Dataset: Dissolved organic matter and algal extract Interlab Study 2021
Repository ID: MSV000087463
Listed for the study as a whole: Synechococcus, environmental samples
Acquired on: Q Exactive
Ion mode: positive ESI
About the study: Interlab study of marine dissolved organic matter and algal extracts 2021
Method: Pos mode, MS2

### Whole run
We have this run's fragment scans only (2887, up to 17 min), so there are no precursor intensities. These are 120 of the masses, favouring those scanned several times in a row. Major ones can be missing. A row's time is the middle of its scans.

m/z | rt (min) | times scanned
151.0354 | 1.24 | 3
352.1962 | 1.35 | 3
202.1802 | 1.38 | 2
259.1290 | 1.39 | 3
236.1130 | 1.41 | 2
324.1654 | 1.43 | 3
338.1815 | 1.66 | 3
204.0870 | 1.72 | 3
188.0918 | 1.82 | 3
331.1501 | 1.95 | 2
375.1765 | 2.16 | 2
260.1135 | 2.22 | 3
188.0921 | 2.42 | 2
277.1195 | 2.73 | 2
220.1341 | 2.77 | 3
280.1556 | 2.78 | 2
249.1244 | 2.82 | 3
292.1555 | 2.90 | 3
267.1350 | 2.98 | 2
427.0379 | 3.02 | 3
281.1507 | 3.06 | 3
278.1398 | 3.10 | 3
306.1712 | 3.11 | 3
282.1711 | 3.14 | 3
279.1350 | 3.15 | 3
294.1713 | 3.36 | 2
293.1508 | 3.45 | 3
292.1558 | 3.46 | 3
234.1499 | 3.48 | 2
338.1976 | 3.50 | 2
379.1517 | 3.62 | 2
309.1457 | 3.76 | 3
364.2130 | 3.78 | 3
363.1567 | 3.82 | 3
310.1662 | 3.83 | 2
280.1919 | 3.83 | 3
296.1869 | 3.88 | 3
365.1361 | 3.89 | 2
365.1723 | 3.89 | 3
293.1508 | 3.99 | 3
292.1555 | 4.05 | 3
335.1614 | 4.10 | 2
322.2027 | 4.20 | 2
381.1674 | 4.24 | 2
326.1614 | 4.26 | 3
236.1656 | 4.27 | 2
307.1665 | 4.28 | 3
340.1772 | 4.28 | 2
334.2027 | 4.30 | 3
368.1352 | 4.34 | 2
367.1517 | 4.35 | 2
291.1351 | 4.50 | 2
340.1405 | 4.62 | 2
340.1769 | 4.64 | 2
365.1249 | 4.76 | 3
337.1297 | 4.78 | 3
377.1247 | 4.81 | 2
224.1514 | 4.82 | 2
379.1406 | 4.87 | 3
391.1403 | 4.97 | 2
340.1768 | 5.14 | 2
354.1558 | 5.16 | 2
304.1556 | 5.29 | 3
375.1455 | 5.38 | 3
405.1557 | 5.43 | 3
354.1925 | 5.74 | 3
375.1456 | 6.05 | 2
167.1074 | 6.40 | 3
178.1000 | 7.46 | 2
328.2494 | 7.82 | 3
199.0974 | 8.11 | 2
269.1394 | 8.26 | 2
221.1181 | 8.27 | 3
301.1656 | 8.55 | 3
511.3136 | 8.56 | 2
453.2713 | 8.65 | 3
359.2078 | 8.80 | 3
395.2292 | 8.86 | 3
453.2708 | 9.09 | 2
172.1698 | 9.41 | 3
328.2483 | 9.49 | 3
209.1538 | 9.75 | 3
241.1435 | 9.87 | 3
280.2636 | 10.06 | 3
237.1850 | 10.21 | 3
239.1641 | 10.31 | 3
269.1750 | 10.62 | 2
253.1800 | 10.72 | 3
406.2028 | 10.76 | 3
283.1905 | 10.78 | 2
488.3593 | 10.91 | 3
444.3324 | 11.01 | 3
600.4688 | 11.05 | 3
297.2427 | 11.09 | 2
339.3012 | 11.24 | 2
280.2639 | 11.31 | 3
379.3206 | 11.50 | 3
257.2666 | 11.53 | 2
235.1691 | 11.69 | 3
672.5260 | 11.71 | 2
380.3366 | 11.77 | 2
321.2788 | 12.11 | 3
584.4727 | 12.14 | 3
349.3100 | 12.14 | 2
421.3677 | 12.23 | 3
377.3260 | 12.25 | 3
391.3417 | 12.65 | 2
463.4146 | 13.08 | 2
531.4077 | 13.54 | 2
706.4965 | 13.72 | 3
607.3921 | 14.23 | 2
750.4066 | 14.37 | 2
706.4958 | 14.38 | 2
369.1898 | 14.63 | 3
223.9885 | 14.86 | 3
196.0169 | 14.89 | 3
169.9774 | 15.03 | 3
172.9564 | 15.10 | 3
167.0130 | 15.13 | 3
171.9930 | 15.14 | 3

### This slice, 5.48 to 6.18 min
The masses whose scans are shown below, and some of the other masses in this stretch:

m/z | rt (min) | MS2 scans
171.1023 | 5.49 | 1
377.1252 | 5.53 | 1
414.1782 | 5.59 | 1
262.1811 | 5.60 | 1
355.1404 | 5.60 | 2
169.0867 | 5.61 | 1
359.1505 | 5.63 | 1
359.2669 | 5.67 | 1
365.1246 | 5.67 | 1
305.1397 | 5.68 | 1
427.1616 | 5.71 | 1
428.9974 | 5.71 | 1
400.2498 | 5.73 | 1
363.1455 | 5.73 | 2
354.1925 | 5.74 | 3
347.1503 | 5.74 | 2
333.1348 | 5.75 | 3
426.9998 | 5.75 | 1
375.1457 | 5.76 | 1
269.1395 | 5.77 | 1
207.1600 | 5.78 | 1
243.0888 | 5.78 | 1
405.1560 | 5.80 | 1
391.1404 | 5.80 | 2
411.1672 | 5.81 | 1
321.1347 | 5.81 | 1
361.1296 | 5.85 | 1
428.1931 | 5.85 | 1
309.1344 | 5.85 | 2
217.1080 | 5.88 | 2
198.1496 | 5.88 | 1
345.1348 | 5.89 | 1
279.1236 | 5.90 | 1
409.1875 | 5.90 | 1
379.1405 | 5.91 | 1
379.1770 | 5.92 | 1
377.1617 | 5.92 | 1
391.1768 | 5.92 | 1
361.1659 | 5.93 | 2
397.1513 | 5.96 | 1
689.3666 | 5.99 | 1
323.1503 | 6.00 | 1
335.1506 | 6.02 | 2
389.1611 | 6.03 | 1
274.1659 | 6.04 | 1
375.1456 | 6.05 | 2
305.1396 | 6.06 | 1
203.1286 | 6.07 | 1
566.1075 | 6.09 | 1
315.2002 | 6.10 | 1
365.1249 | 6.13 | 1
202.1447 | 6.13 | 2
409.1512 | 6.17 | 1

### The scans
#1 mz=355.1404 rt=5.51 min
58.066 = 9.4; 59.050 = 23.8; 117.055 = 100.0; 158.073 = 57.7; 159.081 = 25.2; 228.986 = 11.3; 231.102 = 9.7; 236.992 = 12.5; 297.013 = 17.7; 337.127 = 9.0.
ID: Ion formula probably C17H23O8+. Another ion of the same compound would help confirm this. Estimated probability 0.69.
Peaks:
- 59.050 = C3H7O+
- 117.055 = C5H9O3+
- 159.081 = C11H11O+ loss of C6H12O7
- 231.102 = C14H15O3+ loss of C3H8O5
- 337.127 = C17H21O7+ loss of H2O

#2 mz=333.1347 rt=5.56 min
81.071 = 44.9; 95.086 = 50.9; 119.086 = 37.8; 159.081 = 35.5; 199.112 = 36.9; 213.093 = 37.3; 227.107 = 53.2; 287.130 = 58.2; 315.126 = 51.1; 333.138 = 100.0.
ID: Ion formula probably C18H21O6+. Estimated probability 0.86.
Peaks:
- 81.071 = C6H9+
- 95.086 = C7H11+
- 119.086 = C9H11+
- 159.081 = C11H11O+ loss of C7H10O5
- 199.112 = C14H15O+ loss of C4H6O5
- 213.093 = C14H13O2+ loss of C4H8O4
- 227.107 = C15H15O2+ loss of C3H6O4
- 287.130 = C17H19O4+ loss of CH2O2
- 315.126 = C18H19O5+ loss of H2O
- 333.138 = C18H21O6+ (precursor)

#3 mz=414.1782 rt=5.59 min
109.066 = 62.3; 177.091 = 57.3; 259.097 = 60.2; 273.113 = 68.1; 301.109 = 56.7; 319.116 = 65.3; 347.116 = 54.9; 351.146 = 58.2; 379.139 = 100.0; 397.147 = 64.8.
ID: Ion formula C19H28NO9+; adduct and structure open. A better scan would help confirm this. Estimated probability 0.97.
Peaks:
- 109.066 = C7H9O+
- 177.091 = C11H13O2+
- 273.113 = C16H17O4+
- 301.109 = C17H17O5+
- 319.116 = C17H19O6+
- 347.116 = C18H19O7+
- 351.146 = C18H23O7+ loss of CH5NO2
- 379.139 = C19H23O8+ loss of H2O + NH3
- 397.147 = C19H25O9+ loss of NH3

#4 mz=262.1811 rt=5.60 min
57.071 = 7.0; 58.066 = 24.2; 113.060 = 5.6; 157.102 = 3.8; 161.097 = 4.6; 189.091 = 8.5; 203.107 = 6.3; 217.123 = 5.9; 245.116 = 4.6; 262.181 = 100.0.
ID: Ion formula probably C16H24NO2+. Estimated probability 0.81.
Peaks:
- 57.071 = C4H9+
- 58.066 = C3H8N+
- 113.060 = C6H9O2+ loss of C10H15N
- 157.102 = C12H13+ loss of C4H11NO2
- 161.097 = C11H13O+ loss of C5H11NO
- 189.091 = C12H13O2+ loss of C4H11N
- 203.107 = C13H15O2+ loss of C3H9N
- 217.123 = C14H17O2+ loss of C2H7N
- 262.181 = C16H24NO2+ (precursor)

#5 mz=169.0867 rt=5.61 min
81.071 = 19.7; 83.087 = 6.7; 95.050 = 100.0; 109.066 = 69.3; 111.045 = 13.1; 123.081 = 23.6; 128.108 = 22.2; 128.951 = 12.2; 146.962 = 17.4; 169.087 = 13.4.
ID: Ion formula C9H13O3+; adduct and structure open. Estimated probability 0.99.
Peaks:
- 81.071 = C6H9+ loss of C3H4O3
- 83.087 = C6H11+ loss of C3H2O3
- 95.050 = C6H7O+ loss of C3H6O2
- 109.066 = C7H9O+ loss of C2H4O2
- 111.045 = C6H7O2+ loss of C3H6O
- 169.087 = C9H13O3+ (precursor)

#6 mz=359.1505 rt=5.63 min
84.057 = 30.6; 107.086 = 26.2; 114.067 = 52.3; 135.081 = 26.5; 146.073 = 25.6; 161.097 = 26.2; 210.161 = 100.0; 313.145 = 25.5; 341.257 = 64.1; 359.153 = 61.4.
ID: Neutral losses: CH2O2 to 313.145. No formula scored well. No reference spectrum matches.

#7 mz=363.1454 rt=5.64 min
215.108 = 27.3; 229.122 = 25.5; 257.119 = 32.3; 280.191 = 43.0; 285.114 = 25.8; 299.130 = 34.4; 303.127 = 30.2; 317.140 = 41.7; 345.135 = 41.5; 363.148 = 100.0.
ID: C19H23O7+; most likely C19H22O7 as [M+H]+. No structure assigned. Estimated probability 0.83.
Ranked candidates for C19H22O7 [M+H]+:
- Nagilactone C, CC(C)c1oc(=O)cc2c1C(O)C1OC(=O)C3(C)C(O)C4OC4C2(C)C13, p=0.08
- COC(=O)CC1OC(=O)C=C2C3(C)CCCC4(C)C(=O)OC(C43)C3OC213, p=0.04
- not listed, p=0.88
Peaks:
- 215.108 = C14H15O2+ loss of C5H8O5
- 229.122 = C15H17O2+ loss of C4H6O5
- 257.119 = C16H17O3+ loss of C3H6O4
- 285.114 = C17H17O4+ loss of C2H6O3
- 299.130 = C18H19O4+ loss of CH2O2 + H2O
- 303.127 = C17H19O5+ loss of C2H4O2
- 317.140 = C18H21O5+ loss of CH2O2
- 345.135 = C19H21O6+ loss of H2O
- 363.148 = C19H23O7+ (precursor)

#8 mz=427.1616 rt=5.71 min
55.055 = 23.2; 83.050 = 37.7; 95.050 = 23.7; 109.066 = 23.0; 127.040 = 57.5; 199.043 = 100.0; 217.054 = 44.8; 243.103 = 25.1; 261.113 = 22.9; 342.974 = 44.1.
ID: C20H27O10+; most likely C20H26O10 as [M+H]+. No structure assigned. Estimated probability 0.86.
Peaks:
- 55.055 = C4H7+
- 83.050 = C5H7O+
- 95.050 = C6H7O+
- 109.066 = C7H9O+
- 127.040 = C6H7O3+
- 217.054 = C5H13O9+
- 243.103 = C15H15O3+ loss of C5H12O7
- 261.113 = C15H17O4+ loss of C5H10O6

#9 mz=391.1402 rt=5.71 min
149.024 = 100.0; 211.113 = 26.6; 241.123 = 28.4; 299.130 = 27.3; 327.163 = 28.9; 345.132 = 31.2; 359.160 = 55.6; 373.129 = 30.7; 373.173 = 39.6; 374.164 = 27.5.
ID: Neutral losses: H2O to 373.129, CH2O2 to 345.132. No formula scored well. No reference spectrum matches.

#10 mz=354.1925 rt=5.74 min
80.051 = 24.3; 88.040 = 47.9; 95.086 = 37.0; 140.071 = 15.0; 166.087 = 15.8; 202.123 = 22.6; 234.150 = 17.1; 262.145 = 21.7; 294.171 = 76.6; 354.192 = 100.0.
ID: C18H28NO6+; most likely C18H27NO6 as [M+H]+. No structure assigned. Estimated probability 0.97.
Ranked candidates for C18H27NO6 [M+H]+:
- COC(=O)CC1C(C(C)=CC=CC(C)C(=O)OC)CNC1C(=O)OC (in silico), p=0.14
- not listed, p=0.86
Peaks:
- 80.051 = C5H6N+
- 88.040 = C3H6NO2+
- 95.086 = C7H11+
- 140.071 = C7H10NO2+
- 166.087 = C9H12NO2+ loss of C9H16O4
- 202.123 = C13H16NO+ loss of C5H12O5
- 234.150 = C14H20NO2+ loss of C4H8O4
- 262.145 = C15H20NO3+ loss of C3H8O3
- 294.171 = C16H24NO4+ loss of C2H4O2
- 354.192 = C18H28NO6+ (precursor)

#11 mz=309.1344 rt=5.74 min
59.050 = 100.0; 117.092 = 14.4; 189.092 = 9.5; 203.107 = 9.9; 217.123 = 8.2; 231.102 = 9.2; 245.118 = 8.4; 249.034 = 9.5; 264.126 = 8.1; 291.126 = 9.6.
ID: C16H21O6+; most likely C16H20O6 as [M+H]+. No structure assigned. Estimated probability 0.92.
Peaks:
- 59.050 = C3H7O+
- 117.092 = C6H13O2+ loss of C10H8O4
- 189.092 = C12H13O2+ loss of C4H8O4
- 203.107 = C13H15O2+ loss of C3H6O4
- 217.123 = C14H17O2+ loss of C2H4O4
- 231.102 = C14H15O3+ loss of C2H6O3
- 245.118 = C15H17O3+ loss of CH2O2 + H2O
- 291.126 = C16H19O5+ loss of H2O

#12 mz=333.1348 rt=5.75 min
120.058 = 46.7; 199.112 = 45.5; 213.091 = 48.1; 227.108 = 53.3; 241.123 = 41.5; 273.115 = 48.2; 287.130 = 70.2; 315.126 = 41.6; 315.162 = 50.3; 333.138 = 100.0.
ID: C18H21O6+; most likely C18H20O6 as [M+H]+. No structure assigned. Estimated probability 0.84.
Peaks:
- 199.112 = C14H15O+ loss of C4H6O5
- 213.091 = C14H13O2+ loss of C4H8O4
- 227.108 = C15H15O2+ loss of C3H6O4
- 241.123 = C16H17O2+ loss of C2H4O4
- 273.115 = C16H17O4+ loss of C2H4O2
- 287.130 = C17H19O4+ loss of CH2O2
- 315.126 = C18H19O5+ loss of H2O
- 333.138 = C18H21O6+ (precursor)

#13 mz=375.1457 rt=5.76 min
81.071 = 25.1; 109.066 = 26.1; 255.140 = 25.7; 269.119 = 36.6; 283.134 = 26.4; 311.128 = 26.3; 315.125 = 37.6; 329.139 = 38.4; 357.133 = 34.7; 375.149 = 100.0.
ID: C20H23O7+; most likely C20H22O7 as [M+H]+. No structure assigned. Estimated probability 0.78.
Peaks:
- 81.071 = C6H9+
- 109.066 = C7H9O+
- 255.140 = C17H19O2+ loss of C3H4O5
- 269.119 = C17H17O3+ loss of C3H6O4
- 283.134 = C18H19O3+ loss of C2H4O4
- 311.128 = C19H19O4+ loss of CH2O2 + H2O
- 315.125 = C18H19O5+ loss of C2H4O2
- 329.139 = C19H21O5+ loss of CH2O2
- 357.133 = C20H21O6+ loss of H2O
- 375.149 = C20H23O7+ (precursor)

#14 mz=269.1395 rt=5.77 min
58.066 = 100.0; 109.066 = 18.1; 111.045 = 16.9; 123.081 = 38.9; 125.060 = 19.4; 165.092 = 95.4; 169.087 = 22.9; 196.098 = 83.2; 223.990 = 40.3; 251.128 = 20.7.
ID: Ion formula C14H21O5+; adduct and structure open. Estimated probability 0.99.
Peaks:
- 109.066 = C7H9O+ loss of C7H12O4
- 111.045 = C6H7O2+ loss of C8H14O3
- 125.060 = C7H9O2+ loss of C7H12O3
- 165.092 = C10H13O2+ loss of C4H8O3
- 169.087 = C9H13O3+ loss of C5H8O2
- 251.128 = C14H19O4+ loss of H2O

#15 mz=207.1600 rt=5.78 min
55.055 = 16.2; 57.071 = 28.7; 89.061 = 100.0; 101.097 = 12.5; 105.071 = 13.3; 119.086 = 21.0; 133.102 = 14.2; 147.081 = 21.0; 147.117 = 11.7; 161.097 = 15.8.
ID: Likely Triethylene glycol monobutyl ether, CCCCOCCOCCOCCO or a close isomer (C10H22O4, [M+H]+). Estimated probability 0.73.
Ranked candidates for C10H22O4 [M+H]+:
- Triethylene glycol monobutyl ether, CCCCOCCOCCOCCO, p=0.49
- not listed, p=0.51
Peaks:
- 55.055 = C4H7+
- 57.071 = C4H9+ loss of C6H14O4
- 89.061 = C4H9O2+ loss of C6H14O2
- 101.097 = C6H13O+ loss of C4H10O3
- 105.071 = C8H9+
- 119.086 = C9H11+

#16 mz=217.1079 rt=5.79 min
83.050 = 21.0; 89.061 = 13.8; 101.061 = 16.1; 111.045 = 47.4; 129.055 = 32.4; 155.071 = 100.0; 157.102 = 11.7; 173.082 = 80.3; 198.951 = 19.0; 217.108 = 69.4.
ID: [M+H]+ of C10H16O5; a weak lead is Lactone G (AA-DEG), O=C1CCCCC(=O)OCCOCCO1 or something close to it. Estimated probability 0.61.
Ranked candidates for C10H16O5 [M+H]+:
- Lactone G (AA-DEG), O=C1CCCCC(=O)OCCOCCO1, p=0.35
- not listed, p=0.65
Peaks:
- 83.050 = C5H7O+ loss of C5H10O4
- 89.061 = C4H9O2+ loss of C6H8O3
- 101.061 = C5H9O2+ loss of C5H8O3
- 111.045 = C6H7O2+ loss of C4H10O3
- 129.055 = C6H9O3+ loss of C4H8O2
- 155.071 = C8H11O3+ loss of C2H6O2
- 173.082 = C8H13O4+ loss of C2H4O
- 217.108 = C10H17O5+ (precursor)

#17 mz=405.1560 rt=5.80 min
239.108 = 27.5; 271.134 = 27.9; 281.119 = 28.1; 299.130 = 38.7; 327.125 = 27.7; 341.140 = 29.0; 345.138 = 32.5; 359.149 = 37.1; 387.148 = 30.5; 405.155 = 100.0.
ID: Ion formula probably C21H25O8+. Estimated probability 0.81.
Peaks:
- 239.108 = C16H15O2+ loss of C5H10O6
- 271.134 = C17H19O3+ loss of C4H6O5
- 281.119 = C18H17O3+ loss of C3H8O5
- 299.130 = C18H19O4+ loss of C3H6O4
- 327.125 = C19H19O5+ loss of C2H6O3
- 341.140 = C20H21O5+ loss of CH2O2 + H2O
- 345.138 = C19H21O6+ loss of C2H4O2
- 359.149 = C20H23O6+ loss of CH2O2
- 387.148 = C21H23O7+ loss of H2O
- 405.155 = C21H25O8+ (precursor)

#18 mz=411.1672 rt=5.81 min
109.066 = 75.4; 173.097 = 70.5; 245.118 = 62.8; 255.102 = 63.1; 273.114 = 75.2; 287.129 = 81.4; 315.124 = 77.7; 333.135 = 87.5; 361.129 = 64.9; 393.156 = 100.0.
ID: C20H27O9+; most likely C20H26O9 as [M+H]+. No structure assigned. Estimated probability 0.94.
Peaks:
- 109.066 = C7H9O+
- 173.097 = C12H13O+
- 245.118 = C15H17O3+ loss of C5H10O6
- 273.114 = C16H17O4+ loss of C4H10O5
- 287.129 = C17H19O4+ loss of C3H8O5
- 315.124 = C18H19O5+
- 333.135 = C18H21O6+ loss of C2H6O3
- 361.129 = C19H21O7+
- 393.156 = C20H25O8+ loss of H2O

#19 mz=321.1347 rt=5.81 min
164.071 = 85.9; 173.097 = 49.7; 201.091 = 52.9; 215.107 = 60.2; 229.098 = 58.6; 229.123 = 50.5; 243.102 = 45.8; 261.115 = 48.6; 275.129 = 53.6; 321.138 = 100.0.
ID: C17H21O6+; most likely C17H20O6 as [M+H]+. No structure assigned. Estimated probability 0.86.
Peaks:
- 173.097 = C12H13O+ loss of C5H8O5
- 201.091 = C13H13O2+ loss of C4H8O4
- 215.107 = C14H15O2+ loss of C3H6O4
- 229.123 = C15H17O2+ loss of C2H4O4
- 243.102 = C15H15O3+ loss of C2H6O3
- 261.115 = C15H17O4+ loss of C2H4O2
- 275.129 = C16H19O4+ loss of CH2O2
- 321.138 = C17H21O6+ (precursor)

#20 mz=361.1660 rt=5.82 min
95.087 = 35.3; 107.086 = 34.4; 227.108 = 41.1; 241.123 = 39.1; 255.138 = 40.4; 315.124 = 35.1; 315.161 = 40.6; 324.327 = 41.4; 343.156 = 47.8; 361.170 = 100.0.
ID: Ion formula C20H25O6+; adduct and structure open. Estimated probability 1.00.
Peaks:
- 95.087 = C7H11+
- 107.086 = C8H11+
- 227.108 = C15H15O2+ loss of C5H10O4
- 241.123 = C16H17O2+ loss of C4H8O4
- 255.138 = C17H19O2+ loss of C3H6O4
- 315.124 = C18H19O5+ loss of C2H6O
- 315.161 = C19H23O4+ loss of CH2O2
- 343.156 = C20H23O5+ loss of H2O
- 361.170 = C20H25O6+ (precursor)

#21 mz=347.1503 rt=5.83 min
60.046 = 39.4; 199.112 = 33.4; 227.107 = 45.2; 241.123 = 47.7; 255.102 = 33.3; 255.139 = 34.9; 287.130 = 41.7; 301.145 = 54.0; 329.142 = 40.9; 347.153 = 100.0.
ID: C19H23O6+; most likely C19H22O6 as [M+H]+. No structure assigned. Estimated probability 0.87.
Peaks:
- 199.112 = C14H15O+ loss of C5H8O5
- 227.107 = C15H15O2+ loss of C4H8O4
- 241.123 = C16H17O2+ loss of C3H6O4
- 255.102 = C16H15O3+ loss of C3H8O3
- 255.139 = C17H19O2+ loss of C2H4O4
- 287.130 = C17H19O4+ loss of C2H4O2
- 301.145 = C18H21O4+ loss of CH2O2
- 329.142 = C19H21O5+ loss of H2O
- 347.153 = C19H23O6+ (precursor)

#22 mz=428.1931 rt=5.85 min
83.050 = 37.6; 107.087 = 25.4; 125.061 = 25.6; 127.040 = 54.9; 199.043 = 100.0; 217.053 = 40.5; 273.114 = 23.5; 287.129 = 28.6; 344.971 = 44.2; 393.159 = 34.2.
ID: Ion formula C20H30NO9+; adduct and structure open. Estimated probability 1.00.
Peaks:
- 83.050 = C5H7O+
- 107.087 = C8H11+
- 125.061 = C7H9O2+
- 127.040 = C6H7O3+
- 287.129 = C17H19O4+
- 393.159 = C20H25O8+ loss of H2O + NH3

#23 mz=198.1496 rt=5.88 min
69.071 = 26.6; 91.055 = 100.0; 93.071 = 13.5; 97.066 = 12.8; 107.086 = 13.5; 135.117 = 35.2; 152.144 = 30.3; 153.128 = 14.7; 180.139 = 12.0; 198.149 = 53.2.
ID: Ion formula C11H20NO2+; adduct and structure open. Estimated probability 1.00.
Peaks:
- 69.071 = C5H9+ loss of C6H11NO2
- 91.055 = C7H7+
- 93.071 = C7H9+ loss of C4H11NO2
- 97.066 = C6H9O+ loss of C5H11NO
- 107.086 = C8H11+ loss of C3H9NO2
- 135.117 = C10H15+ loss of CH5NO2
- 152.144 = C10H18N+ loss of CH2O2
- 153.128 = C10H17O+ loss of CH3NO
- 180.139 = C11H18NO+ loss of H2O
- 198.149 = C11H20NO2+ (precursor)

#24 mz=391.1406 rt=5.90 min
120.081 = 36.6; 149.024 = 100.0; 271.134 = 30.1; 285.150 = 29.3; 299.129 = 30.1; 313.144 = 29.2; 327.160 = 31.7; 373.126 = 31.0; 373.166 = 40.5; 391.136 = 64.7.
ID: No formula scored well. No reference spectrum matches.

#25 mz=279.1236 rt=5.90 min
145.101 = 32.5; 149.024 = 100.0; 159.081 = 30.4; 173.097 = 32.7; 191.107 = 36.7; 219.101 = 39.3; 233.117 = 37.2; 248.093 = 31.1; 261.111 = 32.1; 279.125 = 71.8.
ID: C15H19O5+; most likely C15H18O5 as [M+H]+. No structure assigned. Estimated probability 0.83.
Peaks:
- 145.101 = C11H13+ loss of C4H6O5
- 149.024 = C8H5O3+ loss of C7H14O2
- 159.081 = C11H11O+ loss of C4H8O4
- 173.097 = C12H13O+ loss of C3H6O4
- 191.107 = C12H15O2+ loss of C3H4O3
- 219.101 = C13H15O3+ loss of C2H4O2
- 233.117 = C14H17O3+ loss of CH2O2
- 261.111 = C15H17O4+ loss of H2O
- 279.125 = C15H19O5+ (precursor)

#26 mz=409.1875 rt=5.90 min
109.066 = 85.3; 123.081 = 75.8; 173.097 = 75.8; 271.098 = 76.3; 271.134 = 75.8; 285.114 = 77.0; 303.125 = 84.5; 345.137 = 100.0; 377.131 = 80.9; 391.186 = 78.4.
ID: Ion formula probably C21H29O8+. Another ion of the same compound would help confirm this. Estimated probability 0.88.
Peaks:
- 109.066 = C7H9O+
- 173.097 = C12H13O+
- 271.134 = C17H19O3+ loss of C4H10O5
- 303.125 = C17H19O5+ loss of C4H10O3
- 345.137 = C19H21O6+

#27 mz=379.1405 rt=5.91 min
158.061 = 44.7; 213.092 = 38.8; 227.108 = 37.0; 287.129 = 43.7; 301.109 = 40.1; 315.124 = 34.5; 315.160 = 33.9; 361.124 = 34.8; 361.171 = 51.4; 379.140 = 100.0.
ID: Ion formula C19H23O8+; adduct and structure open. Estimated probability 0.91.
Peaks:
- 213.092 = C14H13O2+ loss of C5H10O6
- 227.108 = C15H15O2+ loss of C4H8O6
- 287.129 = C17H19O4+ loss of C2H4O4
- 301.109 = C17H17O5+ loss of C2H6O3
- 315.124 = C18H19O5+ loss of CH2O2 + H2O
- 379.140 = C19H23O8+ (precursor)

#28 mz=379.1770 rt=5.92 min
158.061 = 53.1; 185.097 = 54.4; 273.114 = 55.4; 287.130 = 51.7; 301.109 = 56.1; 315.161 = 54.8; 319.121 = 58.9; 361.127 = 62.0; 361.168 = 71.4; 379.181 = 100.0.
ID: C20H27O7+; most likely C20H26O7 as [M+H]+. No structure assigned. Estimated probability 0.86.
Ranked candidates for C20H26O7 [M+H]+:
- Chaparrinone, CC1=CC(=O)C(O)C2(C)C1CC1OC(=O)CC3C(C)C(O)C4(O)OCC13C42, p=0.07
- Triptriolide, CC(C)C1(O)C(O)C2OC23C2(C)CCC4=C(COC4=O)C2CC2OC23C1O, p=0.04
- not listed, p=0.89
Peaks:
- 185.097 = C13H13O+ loss of C7H14O6
- 273.114 = C16H17O4+ loss of C4H10O3
- 287.130 = C17H19O4+ loss of C3H8O3
- 301.109 = C17H17O5+
- 315.161 = C19H23O4+ loss of CH2O2 + H2O
- 319.121 = C17H19O6+ loss of C3H8O
- 361.168 = C20H25O6+ loss of H2O
- 379.181 = C20H27O7+ (precursor)

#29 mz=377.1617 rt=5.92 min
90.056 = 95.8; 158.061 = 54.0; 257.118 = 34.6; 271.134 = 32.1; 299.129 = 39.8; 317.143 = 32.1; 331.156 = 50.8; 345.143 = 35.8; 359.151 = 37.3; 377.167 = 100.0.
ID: Neutral losses: H2O to 359.151, CH2O2 to 331.156, C2H4O2 to 317.143. Low-mass fragments fit 90.056 C3H8NO2+. Ranked ion formulas (unconfirmed): C21H21N4O3+, score 0.22; C20H26ClN2O3+, score 0.11. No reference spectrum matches.

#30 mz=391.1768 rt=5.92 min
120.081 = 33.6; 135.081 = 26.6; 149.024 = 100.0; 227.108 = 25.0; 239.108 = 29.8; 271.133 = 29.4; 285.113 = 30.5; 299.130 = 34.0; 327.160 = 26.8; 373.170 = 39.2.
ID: Neutral losses: H2O to 373.170, CH2O2 + H2O to 327.160. Ranked ion formulas (unconfirmed): C22H23N4O3+, score 0.38. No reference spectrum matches.

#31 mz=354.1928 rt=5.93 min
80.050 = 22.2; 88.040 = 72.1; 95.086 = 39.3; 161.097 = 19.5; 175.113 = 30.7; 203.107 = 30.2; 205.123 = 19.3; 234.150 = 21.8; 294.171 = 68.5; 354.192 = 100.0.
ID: C18H28NO6+; most likely C18H27NO6 as [M+H]+. No structure assigned. Estimated probability 0.84.
Peaks:
- 80.050 = C5H6N+
- 88.040 = C3H6NO2+
- 95.086 = C7H11+
- 161.097 = C11H13O+ loss of C7H15NO5
- 175.113 = C12H15O+ loss of C6H13NO5
- 203.107 = C13H15O2+ loss of C5H13NO4
- 205.123 = C13H17O2+ loss of C5H11NO4
- 234.150 = C14H20NO2+ loss of C4H8O4
- 294.171 = C16H24NO4+ loss of C2H4O2
- 354.192 = C18H28NO6+ (precursor)

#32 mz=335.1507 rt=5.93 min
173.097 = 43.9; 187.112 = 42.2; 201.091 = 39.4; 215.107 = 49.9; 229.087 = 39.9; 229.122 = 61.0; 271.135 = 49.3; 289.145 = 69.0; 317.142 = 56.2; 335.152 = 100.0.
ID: Ion formula C18H23O6+; adduct and structure open. Estimated probability 1.00.
Peaks:
- 173.097 = C12H13O+ loss of C6H10O5
- 187.112 = C13H15O+ loss of C5H8O5
- 201.091 = C13H13O2+ loss of C5H10O4
- 215.107 = C14H15O2+ loss of C4H8O4
- 229.087 = C14H13O3+ loss of C4H10O3
- 229.122 = C15H17O2+ loss of C3H6O4
- 271.135 = C17H19O3+ loss of CH2O2 + H2O
- 289.145 = C17H21O4+ loss of CH2O2
- 317.142 = C18H21O5+ loss of H2O
- 335.152 = C18H23O6+ (precursor)

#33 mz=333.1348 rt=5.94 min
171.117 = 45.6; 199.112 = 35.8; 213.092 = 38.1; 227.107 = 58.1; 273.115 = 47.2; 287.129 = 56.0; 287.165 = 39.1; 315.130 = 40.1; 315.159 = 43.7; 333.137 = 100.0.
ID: Ion formula C18H21O6+; adduct and structure open. Estimated probability 0.97.
Peaks:
- 171.117 = C13H15+ loss of C5H6O6
- 199.112 = C14H15O+ loss of C4H6O5
- 213.092 = C14H13O2+ loss of C4H8O4
- 227.107 = C15H15O2+ loss of C3H6O4
- 273.115 = C16H17O4+ loss of C2H4O2
- 287.129 = C17H19O4+ loss of CH2O2
- 333.137 = C18H21O6+ (precursor)

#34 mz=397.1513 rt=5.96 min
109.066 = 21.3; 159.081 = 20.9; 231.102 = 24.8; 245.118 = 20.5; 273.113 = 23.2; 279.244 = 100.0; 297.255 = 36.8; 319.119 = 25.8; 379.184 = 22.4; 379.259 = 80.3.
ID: Reads as calcium adduct ion (CaC13H29N2O9+). Estimated probability 0.54.

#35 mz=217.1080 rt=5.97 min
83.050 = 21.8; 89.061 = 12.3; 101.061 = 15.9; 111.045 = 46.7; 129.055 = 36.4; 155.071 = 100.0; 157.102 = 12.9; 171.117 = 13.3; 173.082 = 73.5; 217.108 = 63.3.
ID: [M+H]+ of C10H16O5; a weak lead is Lactone G (AA-DEG), O=C1CCCCC(=O)OCCOCCO1 or something close to it. Estimated probability 0.60.
Ranked candidates for C10H16O5 [M+H]+:
- Lactone G (AA-DEG), O=C1CCCCC(=O)OCCOCCO1, p=0.35
- not listed, p=0.65
Peaks:
- 83.050 = C5H7O+ loss of C5H10O4
- 89.061 = C4H9O2+ loss of C6H8O3
- 101.061 = C5H9O2+ loss of C5H8O3
- 111.045 = C6H7O2+ loss of C4H10O3
- 129.055 = C6H9O3+ loss of C4H8O2
- 155.071 = C8H11O3+ loss of C2H6O2
- 173.082 = C8H13O4+ loss of C2H4O
- 217.108 = C10H17O5+ (precursor)

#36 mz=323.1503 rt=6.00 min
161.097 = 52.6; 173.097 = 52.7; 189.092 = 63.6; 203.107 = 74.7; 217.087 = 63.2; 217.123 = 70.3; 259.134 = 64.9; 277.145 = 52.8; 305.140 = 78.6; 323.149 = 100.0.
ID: C17H23O6+; most likely C17H22O6 as [M+H]+. No structure assigned. Estimated probability 0.93.
Peaks:
- 161.097 = C11H13O+ loss of C6H10O5
- 173.097 = C12H13O+ loss of C5H10O5
- 189.092 = C12H13O2+ loss of C5H10O4
- 203.107 = C13H15O2+ loss of C4H8O4
- 217.087 = C13H13O3+ loss of C4H10O3
- 217.123 = C14H17O2+ loss of C3H6O4
- 259.134 = C16H19O3+ loss of CH2O2 + H2O
- 277.145 = C16H21O4+ loss of CH2O2
- 305.140 = C17H21O5+ loss of H2O
- 323.149 = C17H23O6+ (precursor)

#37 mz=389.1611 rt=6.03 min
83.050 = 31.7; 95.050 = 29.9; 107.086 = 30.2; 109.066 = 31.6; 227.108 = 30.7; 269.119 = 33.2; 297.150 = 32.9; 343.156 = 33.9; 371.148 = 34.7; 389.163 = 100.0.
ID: Ion formula C21H25O7+; adduct and structure open. Estimated probability 0.92.
Peaks:
- 83.050 = C5H7O+
- 95.050 = C6H7O+
- 107.086 = C8H11+
- 109.066 = C7H9O+
- 227.108 = C15H15O2+ loss of C6H10O5
- 269.119 = C17H17O3+ loss of C4H8O4
- 297.150 = C19H21O3+ loss of C2H4O4
- 343.156 = C20H23O5+ loss of CH2O2
- 371.148 = C21H23O6+ loss of H2O
- 389.163 = C21H25O7+ (precursor)

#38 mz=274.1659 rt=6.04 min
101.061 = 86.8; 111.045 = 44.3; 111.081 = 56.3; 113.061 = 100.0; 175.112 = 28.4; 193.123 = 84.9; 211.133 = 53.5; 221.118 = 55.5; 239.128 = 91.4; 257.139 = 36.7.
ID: C13H24NO5+; most likely C13H20O5 as [M+NH4]+. No structure assigned. Estimated probability 0.97.
Ranked candidates for C13H20O5 [M+NH4]+:
- CC1CC(C)(C2OC(=O)C(C)C(O)C2C)OC1=O, p=0.37
- CC(=O)C1(C)CC2(O)CC(C)(C(C)=O)OC2(C)O1, p=0.08
- not listed, p=0.55
Peaks:
- 101.061 = C5H9O2+ loss of C8H15NO3
- 111.045 = C6H7O2+ loss of C7H17NO3
- 111.081 = C7H11O+ loss of C6H13NO4
- 113.061 = C6H9O2+ loss of C7H15NO3
- 175.112 = C12H15O+
- 193.123 = C12H17O2+
- 211.133 = C12H19O3+ loss of CH5NO2
- 221.118 = C13H17O3+ loss of 2 H2O + NH3
- 239.128 = C13H19O4+ loss of H2O + NH3
- 257.139 = C13H21O5+ loss of NH3

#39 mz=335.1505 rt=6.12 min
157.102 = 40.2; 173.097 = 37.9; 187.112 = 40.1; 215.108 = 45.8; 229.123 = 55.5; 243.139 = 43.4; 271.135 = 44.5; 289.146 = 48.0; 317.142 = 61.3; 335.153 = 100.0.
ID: Ion formula C18H23O6+; adduct and structure open. Estimated probability 1.00.
Peaks:
- 157.102 = C12H13+ loss of C6H10O6
- 173.097 = C12H13O+ loss of C6H10O5
- 187.112 = C13H15O+ loss of C5H8O5
- 215.108 = C14H15O2+ loss of C4H8O4
- 229.123 = C15H17O2+ loss of C3H6O4
- 243.139 = C16H19O2+ loss of C2H4O4
- 271.135 = C17H19O3+ loss of CH2O2 + H2O
- 289.146 = C17H21O4+ loss of CH2O2
- 317.142 = C18H21O5+ loss of H2O
- 335.153 = C18H23O6+ (precursor)

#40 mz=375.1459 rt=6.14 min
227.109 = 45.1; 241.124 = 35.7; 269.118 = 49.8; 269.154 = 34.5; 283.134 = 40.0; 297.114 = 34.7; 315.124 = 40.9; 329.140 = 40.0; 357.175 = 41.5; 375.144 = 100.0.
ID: C20H23O7+; most likely C20H22O7 as [M+H]+. No structure assigned. Estimated probability 0.91.
Peaks:
- 227.109 = C15H15O2+ loss of C5H8O5
- 241.124 = C16H17O2+ loss of C4H6O5
- 269.118 = C17H17O3+ loss of C3H6O4
- 269.154 = C18H21O2+ loss of C2H2O5
- 283.134 = C18H19O3+ loss of C2H4O4
- 297.114 = C18H17O4+ loss of C2H6O3
- 315.124 = C18H19O5+ loss of C2H4O2
- 329.140 = C19H21O5+ loss of CH2O2
- 375.144 = C20H23O7+ (precursor)

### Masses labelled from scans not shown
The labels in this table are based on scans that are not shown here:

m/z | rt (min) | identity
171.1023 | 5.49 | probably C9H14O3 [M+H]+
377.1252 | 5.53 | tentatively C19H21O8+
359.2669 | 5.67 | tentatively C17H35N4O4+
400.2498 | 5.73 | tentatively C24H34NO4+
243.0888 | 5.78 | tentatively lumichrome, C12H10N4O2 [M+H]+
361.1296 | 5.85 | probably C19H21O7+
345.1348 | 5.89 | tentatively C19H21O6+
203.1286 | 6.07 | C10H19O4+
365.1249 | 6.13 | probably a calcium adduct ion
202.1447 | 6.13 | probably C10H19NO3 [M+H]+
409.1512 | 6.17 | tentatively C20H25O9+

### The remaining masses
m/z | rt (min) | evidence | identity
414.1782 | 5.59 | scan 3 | probably C19H28NO9+
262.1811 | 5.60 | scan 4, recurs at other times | tentatively C16H24NO2+ (perhaps background, or a peak's tail)
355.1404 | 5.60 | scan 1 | tentatively C17H23O8+
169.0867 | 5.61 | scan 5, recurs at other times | C9H13O3+ (perhaps background, or a peak's tail)
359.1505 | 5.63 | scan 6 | unlabelled
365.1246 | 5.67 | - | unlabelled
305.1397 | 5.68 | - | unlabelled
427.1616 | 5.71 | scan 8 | probably C20H26O10 [M+H]+
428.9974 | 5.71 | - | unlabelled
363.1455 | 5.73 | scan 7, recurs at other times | probably C19H22O7 [M+H]+ (perhaps background, or a peak's tail)
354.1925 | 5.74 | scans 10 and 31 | probably C18H27NO6 [M+H]+
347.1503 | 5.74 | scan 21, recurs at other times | probably C19H22O6 [M+H]+ (perhaps background, or a peak's tail)
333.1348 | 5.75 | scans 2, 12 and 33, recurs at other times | probably C18H20O6 [M+H]+ (perhaps background, or a peak's tail)
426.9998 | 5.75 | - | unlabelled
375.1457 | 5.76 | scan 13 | probably C20H22O7 [M+H]+
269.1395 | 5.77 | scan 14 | C14H21O5+
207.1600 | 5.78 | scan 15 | likely Triethylene glycol monobutyl ether or an isomer, C10H22O4 [M+H]+, usually a lab contaminant
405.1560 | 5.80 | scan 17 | tentatively C21H25O8+
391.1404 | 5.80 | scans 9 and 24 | unlabelled
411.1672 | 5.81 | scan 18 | probably C20H26O9 [M+H]+
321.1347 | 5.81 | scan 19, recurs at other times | probably C17H20O6 [M+H]+ (perhaps background, or a peak's tail)
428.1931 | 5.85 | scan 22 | C20H30NO9+
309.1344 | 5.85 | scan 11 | probably C16H20O6 [M+H]+
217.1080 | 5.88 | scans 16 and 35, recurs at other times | tentatively Lactone G (AA-DEG) or an isomer, C10H16O5 [M+H]+, usually a lab contaminant (perhaps background, or a peak's tail)
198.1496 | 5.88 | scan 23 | C11H20NO2+
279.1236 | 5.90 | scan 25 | probably C15H18O5 [M+H]+
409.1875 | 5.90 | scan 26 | tentatively C21H29O8+
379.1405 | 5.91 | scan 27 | C19H23O8+
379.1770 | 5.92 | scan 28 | probably C20H26O7 [M+H]+
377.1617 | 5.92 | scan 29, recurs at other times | unlabelled (perhaps background, or a peak's tail)
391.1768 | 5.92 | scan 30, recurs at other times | unlabelled (perhaps background, or a peak's tail)
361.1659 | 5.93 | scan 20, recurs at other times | C20H25O6+ (perhaps background, or a peak's tail)
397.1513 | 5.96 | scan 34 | probably a calcium adduct ion
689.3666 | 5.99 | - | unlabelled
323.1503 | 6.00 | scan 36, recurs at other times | probably C17H22O6 [M+H]+ (perhaps background, or a peak's tail)
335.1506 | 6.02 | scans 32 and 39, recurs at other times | C18H23O6+ (perhaps background, or a peak's tail)
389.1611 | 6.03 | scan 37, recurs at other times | C21H25O7+ (perhaps background, or a peak's tail)
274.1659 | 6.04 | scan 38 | probably C13H20O5 [M+NH4]+
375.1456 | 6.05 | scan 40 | probably C20H22O7 [M+H]+
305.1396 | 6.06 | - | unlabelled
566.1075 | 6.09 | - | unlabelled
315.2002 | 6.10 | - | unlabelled